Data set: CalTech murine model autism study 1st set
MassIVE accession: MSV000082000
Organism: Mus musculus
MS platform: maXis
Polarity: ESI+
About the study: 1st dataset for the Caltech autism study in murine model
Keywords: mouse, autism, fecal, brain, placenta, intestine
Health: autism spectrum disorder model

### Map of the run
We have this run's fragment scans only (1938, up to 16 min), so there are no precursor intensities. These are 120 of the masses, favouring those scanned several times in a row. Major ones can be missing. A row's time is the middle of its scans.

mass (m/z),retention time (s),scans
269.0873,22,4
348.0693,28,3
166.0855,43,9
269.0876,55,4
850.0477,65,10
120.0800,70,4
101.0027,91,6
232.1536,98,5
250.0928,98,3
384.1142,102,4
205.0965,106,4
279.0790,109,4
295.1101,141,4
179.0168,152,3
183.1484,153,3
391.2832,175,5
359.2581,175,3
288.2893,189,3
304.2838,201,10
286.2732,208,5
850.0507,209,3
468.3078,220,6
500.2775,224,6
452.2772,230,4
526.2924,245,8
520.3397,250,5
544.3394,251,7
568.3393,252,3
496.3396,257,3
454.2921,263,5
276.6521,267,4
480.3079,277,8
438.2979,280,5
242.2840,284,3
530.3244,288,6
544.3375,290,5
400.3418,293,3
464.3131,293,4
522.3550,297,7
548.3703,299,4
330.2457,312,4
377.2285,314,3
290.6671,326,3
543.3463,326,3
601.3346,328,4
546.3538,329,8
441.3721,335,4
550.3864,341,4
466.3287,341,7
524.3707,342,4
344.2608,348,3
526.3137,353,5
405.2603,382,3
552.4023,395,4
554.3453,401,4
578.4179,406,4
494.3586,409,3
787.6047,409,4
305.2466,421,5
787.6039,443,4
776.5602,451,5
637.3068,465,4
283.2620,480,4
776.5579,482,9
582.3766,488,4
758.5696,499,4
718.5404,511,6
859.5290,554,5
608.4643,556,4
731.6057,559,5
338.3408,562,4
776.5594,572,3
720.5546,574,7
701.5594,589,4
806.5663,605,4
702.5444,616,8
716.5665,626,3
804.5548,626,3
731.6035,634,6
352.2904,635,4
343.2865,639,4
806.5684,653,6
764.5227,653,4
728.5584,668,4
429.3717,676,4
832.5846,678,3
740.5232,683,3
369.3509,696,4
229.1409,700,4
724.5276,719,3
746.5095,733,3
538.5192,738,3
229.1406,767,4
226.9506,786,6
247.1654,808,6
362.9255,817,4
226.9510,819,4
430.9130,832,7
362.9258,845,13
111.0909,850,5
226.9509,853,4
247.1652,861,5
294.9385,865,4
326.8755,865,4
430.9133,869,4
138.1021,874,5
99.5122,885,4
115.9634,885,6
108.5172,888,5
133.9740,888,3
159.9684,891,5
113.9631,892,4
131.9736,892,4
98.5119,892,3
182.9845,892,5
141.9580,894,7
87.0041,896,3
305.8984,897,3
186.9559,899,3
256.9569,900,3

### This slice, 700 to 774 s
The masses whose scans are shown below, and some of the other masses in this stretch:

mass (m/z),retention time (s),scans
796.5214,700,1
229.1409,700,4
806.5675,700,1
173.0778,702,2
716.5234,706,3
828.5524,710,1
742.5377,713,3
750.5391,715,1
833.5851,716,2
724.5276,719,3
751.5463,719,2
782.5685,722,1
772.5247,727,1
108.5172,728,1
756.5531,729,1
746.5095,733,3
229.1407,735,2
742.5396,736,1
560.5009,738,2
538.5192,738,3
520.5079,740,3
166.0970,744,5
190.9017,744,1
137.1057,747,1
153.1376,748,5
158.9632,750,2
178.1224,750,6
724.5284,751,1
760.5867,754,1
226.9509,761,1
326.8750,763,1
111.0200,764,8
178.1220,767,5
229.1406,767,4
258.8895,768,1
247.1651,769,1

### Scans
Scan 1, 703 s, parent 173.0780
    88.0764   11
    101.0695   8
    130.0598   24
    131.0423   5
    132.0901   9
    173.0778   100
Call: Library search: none. Formula: undetermined. By mass alone: 101.0695 C4H9N2O+.

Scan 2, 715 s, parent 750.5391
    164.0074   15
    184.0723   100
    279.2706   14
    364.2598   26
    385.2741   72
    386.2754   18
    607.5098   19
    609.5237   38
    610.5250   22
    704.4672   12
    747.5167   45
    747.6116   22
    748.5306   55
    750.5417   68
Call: Peaks explained: 385.2741 C25H37O3+, 184.0723 C5H15NO4P+. Composition C43H77NO7P+; not identified further. Confidence 0.93.

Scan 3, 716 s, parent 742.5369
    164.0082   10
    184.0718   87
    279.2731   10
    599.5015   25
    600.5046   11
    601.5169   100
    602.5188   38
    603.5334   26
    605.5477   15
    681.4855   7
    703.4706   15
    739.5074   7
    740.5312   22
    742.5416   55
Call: Assigned ions: 603.5334 C39H71O4+, 601.5169 C39H69O4+, 184.0718 C5H15NO4P+. Composition C41H77NO8P+; not identified further. Confidence 0.99.

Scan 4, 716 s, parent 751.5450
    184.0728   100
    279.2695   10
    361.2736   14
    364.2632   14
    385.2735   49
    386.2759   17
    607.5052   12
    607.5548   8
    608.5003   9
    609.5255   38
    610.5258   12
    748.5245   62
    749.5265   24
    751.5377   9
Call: Ion formula probably C43H77NO7P+. The selected precursor is its M+1 isotope peak. Confidence 0.55.

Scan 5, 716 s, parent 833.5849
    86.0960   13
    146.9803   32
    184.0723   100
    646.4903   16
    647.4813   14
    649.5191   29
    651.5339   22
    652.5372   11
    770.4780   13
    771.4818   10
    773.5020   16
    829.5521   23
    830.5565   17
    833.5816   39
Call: Likely the lipid PC 40:7 (C48H82NO8P, [M+H]+). The selected precursor is its M+1 isotope peak. Confidence 0.72.

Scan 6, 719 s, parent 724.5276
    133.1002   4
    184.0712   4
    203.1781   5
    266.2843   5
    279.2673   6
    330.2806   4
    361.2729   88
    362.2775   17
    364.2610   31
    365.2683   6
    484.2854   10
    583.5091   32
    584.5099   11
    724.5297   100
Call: Assigned product ions: 583.5091 C39H67O3+, 365.2683 C22H37O4+, 361.2729 C23H37O3+, 279.2673 C19H35O+, 266.2843 C18H36N+, 203.1781 C15H23+. Ion C41H75NO7P+, likely [M+H]+ of C41H74NO7P; structure open. Confidence 0.99.

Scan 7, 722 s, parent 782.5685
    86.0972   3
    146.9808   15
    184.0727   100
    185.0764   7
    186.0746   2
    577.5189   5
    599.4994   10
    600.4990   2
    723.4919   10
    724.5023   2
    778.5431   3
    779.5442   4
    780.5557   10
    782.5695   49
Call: Assigned product ions: 723.4919 C39H73NaO8P+, 146.9808 C2H5NaO4P+. Tentative: PC 34:1 (C42H82NO8P, [M+Na]+).

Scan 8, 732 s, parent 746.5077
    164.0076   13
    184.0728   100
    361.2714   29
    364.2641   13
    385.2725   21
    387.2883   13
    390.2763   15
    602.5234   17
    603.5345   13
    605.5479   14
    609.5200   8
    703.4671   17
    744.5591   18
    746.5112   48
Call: Peaks explained: 703.4671 C39H69NaO7P+, 609.5200 C39H70NaO3+, 364.2641 C25H34NO+, 164.0076 C2H8NNaO4P+. Ion formula probably C41H74NNaO7P+. Confidence 0.59.

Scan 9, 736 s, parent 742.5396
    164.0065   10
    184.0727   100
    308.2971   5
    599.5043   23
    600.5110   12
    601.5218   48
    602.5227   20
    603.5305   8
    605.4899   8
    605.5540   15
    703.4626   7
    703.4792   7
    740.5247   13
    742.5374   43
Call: Peaks explained: 601.5218 C39H69O4+, 600.5110 C35H71NO4P+, 599.5043 C39H67O4+, 184.0727 C5H15NO4P+. Composition C41H77NO8P+; not identified further. Confidence 0.99.

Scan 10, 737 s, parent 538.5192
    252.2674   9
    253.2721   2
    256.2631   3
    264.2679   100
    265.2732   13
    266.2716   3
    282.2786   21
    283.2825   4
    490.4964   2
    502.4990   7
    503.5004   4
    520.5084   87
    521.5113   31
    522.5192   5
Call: Assigned ions: 520.5084 C34H66NO2+, 502.4990 C34H64NO+, 282.2786 C18H36NO+, 264.2679 C18H34N+, 252.2674 C17H34N+. Level 3: Cer 18:1;O2/16:0 | C34H67NO3 | [M+H]+.

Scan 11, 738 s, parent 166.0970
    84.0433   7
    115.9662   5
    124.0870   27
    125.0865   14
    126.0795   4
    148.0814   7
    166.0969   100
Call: Peaks explained: 124.0870 C6H10N3+, 84.0433 C4H6NO+. Ion C8H12N3O+, likely [M+H]+ of C8H11N3O; structure open. Confidence 0.94.
Structure candidates for C8H11N3O [M+H]+, most likely first: N-(4,6-dimethylpyrimidin-2-yl)acetamide, CC(=O)Nc1nc(C)cc(C)n1 5%; N-(2,5-dimethylpyrimidin-4-yl)acetamide, CC(=O)Nc1nc(C)ncc1C (in silico) 5%; not listed 90%

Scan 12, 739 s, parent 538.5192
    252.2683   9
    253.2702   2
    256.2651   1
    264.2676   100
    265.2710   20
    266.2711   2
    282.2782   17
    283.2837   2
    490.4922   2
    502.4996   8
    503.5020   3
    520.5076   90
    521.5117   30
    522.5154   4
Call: Fragment formulas: 520.5076 C34H66NO2+, 502.4996 C34H64NO+, 282.2782 C18H36NO+, 264.2676 C18H34N+, 252.2683 C17H34N+. Lipid: Cer 18:1;O2/16:0 (C34H67NO3, [M+H]+).

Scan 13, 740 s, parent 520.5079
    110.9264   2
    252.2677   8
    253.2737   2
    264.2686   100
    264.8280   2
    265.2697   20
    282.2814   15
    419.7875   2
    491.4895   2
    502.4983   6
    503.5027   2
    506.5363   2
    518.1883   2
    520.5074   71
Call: Elutes with scan 10, and together they fit one molecule, C34H67NO3, as [M+H]+ there and [M+H-H2O]+ here. That would make the ion C34H66NO2+.

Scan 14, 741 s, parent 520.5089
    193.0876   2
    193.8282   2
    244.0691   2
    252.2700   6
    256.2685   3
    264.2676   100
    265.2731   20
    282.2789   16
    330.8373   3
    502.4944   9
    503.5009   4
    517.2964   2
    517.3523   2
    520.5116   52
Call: Comes out with scan 10, and the two masses fit one molecule, C34H67NO3, as [M+H]+ there and [M+H-H2O]+ here. That would make the ion C34H66NO2+.

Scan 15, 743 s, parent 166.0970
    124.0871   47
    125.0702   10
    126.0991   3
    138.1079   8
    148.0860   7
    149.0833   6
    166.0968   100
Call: Fragments: 148.0860 C8H10N3+, 125.0702 C6H9N2O+, 124.0871 C6H10N3+. Ion C8H12N3O+, likely [M+H]+ of C8H11N3O; structure open. Confidence 0.96. Class: Organonitrogen compounds.
Structure candidates for C8H11N3O [M+H]+, most likely first: N-(4,6-dimethylpyrimidin-2-yl)acetamide, CC(=O)Nc1nc(C)cc(C)n1 5%; N-(2,5-dimethylpyrimidin-4-yl)acetamide, CC(=O)Nc1nc(C)ncc1C (in silico) 5%; not listed 90%

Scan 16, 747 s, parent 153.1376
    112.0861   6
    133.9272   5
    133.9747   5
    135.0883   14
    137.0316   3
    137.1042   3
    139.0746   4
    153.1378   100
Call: Ion formula probably C9H17N2+.

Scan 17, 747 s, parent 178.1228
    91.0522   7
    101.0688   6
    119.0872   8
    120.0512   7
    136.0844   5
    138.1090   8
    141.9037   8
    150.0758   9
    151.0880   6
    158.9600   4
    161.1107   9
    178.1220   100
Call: Ion formula probably C11H16NO+.

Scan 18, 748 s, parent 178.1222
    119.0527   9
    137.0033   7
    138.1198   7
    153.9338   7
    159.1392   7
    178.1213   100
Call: Ion formula probably C11H16NO+.

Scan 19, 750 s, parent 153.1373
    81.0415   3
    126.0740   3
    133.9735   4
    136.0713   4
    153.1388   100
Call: Ion formula probably C9H17N2+. A better scan would help confirm this.

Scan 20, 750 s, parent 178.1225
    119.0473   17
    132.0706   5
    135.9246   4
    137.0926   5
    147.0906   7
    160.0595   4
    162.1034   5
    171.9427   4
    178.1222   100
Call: Ion formula probably C11H16NO+.

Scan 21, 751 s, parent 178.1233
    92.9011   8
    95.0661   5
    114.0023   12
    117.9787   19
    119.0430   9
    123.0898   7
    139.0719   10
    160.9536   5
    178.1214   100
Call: Ion formula probably C11H16NO+. A better scan would help confirm this.

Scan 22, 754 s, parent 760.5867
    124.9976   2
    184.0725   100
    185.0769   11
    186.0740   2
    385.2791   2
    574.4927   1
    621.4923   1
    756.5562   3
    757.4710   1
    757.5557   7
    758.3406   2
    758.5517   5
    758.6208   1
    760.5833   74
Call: PC 34:1, C42H82NO8P, [M+H]+; phosphatidylcholine by its class-specific fragments.

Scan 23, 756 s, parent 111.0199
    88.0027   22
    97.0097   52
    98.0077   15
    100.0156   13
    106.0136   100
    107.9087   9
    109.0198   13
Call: Composition C2H8O3P+; not identified further. A better scan would help confirm this. Much of the strong signal is not assigned to this ion.

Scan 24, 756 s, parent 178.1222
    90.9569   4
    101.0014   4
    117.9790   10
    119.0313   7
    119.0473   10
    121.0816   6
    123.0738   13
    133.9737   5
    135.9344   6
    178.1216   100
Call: Ion formula probably C11H16NO+.

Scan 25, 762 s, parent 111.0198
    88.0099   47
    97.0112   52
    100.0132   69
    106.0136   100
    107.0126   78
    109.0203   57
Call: Composition C2H8O3P+; not identified further. A better scan would help confirm this. Much of the strong signal is not assigned to this ion.

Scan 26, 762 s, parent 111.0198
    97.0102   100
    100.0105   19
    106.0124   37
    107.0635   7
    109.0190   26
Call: Ion formula probably C2H8O3P+. A better scan would help confirm this.

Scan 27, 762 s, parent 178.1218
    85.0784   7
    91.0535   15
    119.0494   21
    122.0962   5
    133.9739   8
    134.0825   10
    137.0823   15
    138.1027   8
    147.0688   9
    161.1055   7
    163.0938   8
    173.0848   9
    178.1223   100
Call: Fragments: 119.0494 C8H7O+, 91.0535 C7H7+. Ion C11H16NO+, likely [M+H]+ of C11H15NO; structure open. Confidence 0.94.

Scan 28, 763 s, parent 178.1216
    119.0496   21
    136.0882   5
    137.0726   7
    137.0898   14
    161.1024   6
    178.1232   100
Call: Ion formula probably C11H16NO+.

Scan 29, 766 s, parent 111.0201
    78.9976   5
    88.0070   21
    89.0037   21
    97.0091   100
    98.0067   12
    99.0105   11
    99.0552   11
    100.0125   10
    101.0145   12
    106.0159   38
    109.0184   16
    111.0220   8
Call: Ion formula probably C2H8O3P+. A better scan would help confirm this. Much of the strong signal is not assigned to this ion.

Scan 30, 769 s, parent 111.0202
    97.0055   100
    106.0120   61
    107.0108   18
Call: Ion C2H8O3P+, likely [M+H]+ of C2H7O3P; structure open. A better scan would help confirm this. Confidence 0.77.

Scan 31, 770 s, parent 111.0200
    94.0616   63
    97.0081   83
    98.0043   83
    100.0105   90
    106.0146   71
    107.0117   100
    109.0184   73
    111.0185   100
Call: Ion formula probably C2H8O3P+. A better scan would help confirm this.

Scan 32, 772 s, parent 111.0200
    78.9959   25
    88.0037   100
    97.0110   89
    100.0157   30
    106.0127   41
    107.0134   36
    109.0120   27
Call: Ion formula probably C2H8O3P+. A better scan would help confirm this. Much of the strong signal is not assigned to this ion.

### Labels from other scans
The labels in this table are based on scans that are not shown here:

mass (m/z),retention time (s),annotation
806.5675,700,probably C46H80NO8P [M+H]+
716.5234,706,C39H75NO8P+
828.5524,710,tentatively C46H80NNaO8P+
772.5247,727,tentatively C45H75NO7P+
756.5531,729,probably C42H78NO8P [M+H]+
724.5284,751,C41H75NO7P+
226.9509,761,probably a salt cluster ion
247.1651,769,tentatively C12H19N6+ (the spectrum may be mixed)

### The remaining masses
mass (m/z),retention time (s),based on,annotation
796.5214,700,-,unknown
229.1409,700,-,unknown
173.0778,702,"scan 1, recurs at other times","unknown (perhaps background, or a peak's tail)"
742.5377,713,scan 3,C41H77NO8P+
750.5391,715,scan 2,C43H77NO7P+
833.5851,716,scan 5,perhaps an isotope peak of C48H83NO8P+
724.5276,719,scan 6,probably C41H74NO7P [M+H]+
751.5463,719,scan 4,perhaps an isotope peak of C43H77NO7P+
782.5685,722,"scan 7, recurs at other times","tentatively PC 34:1 or an isomer, C42H82NO8P [M+Na]+ (perhaps background, or a peak's tail)"
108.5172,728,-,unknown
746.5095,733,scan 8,tentatively C41H74NNaO7P+
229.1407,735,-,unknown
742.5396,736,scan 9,C41H77NO8P+
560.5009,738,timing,probably [M+Na]+ of the molecule that gives 538.5192 (Cer 18:1;O2/16:0)
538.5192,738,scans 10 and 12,"Cer 18:1;O2/16:0, C34H67NO3 [M+H]+"
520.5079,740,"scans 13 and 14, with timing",probably [M+H-H2O]+ of the molecule that gives 538.5192 (Cer 18:1;O2/16:0)
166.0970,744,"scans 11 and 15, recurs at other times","probably C8H11N3O [M+H]+ (perhaps background, or a peak's tail)"
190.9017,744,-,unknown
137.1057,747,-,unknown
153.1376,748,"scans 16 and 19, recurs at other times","tentatively C9H17N2+ (perhaps background, or a peak's tail)"
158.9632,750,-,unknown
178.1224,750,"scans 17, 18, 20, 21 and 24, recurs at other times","tentatively C11H16NO+ (perhaps background, or a peak's tail)"
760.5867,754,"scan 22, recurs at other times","PC 34:1, C42H82NO8P [M+H]+ (perhaps background, or a peak's tail)"
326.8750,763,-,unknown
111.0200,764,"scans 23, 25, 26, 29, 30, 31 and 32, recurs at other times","probably C2H7O3P [M+H]+ (perhaps background, or a peak's tail)"
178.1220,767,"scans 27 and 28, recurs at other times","probably C11H15NO [M+H]+ (perhaps background, or a peak's tail)"
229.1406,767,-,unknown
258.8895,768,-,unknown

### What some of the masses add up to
- At 738 s, 3 masses probably come from one molecule, Cer 18:1;O2/16:0 (C34H67NO3): 538.5192 [M+H]+, 560.5009 [M+Na]+ and 520.5079 [M+H-H2O]+.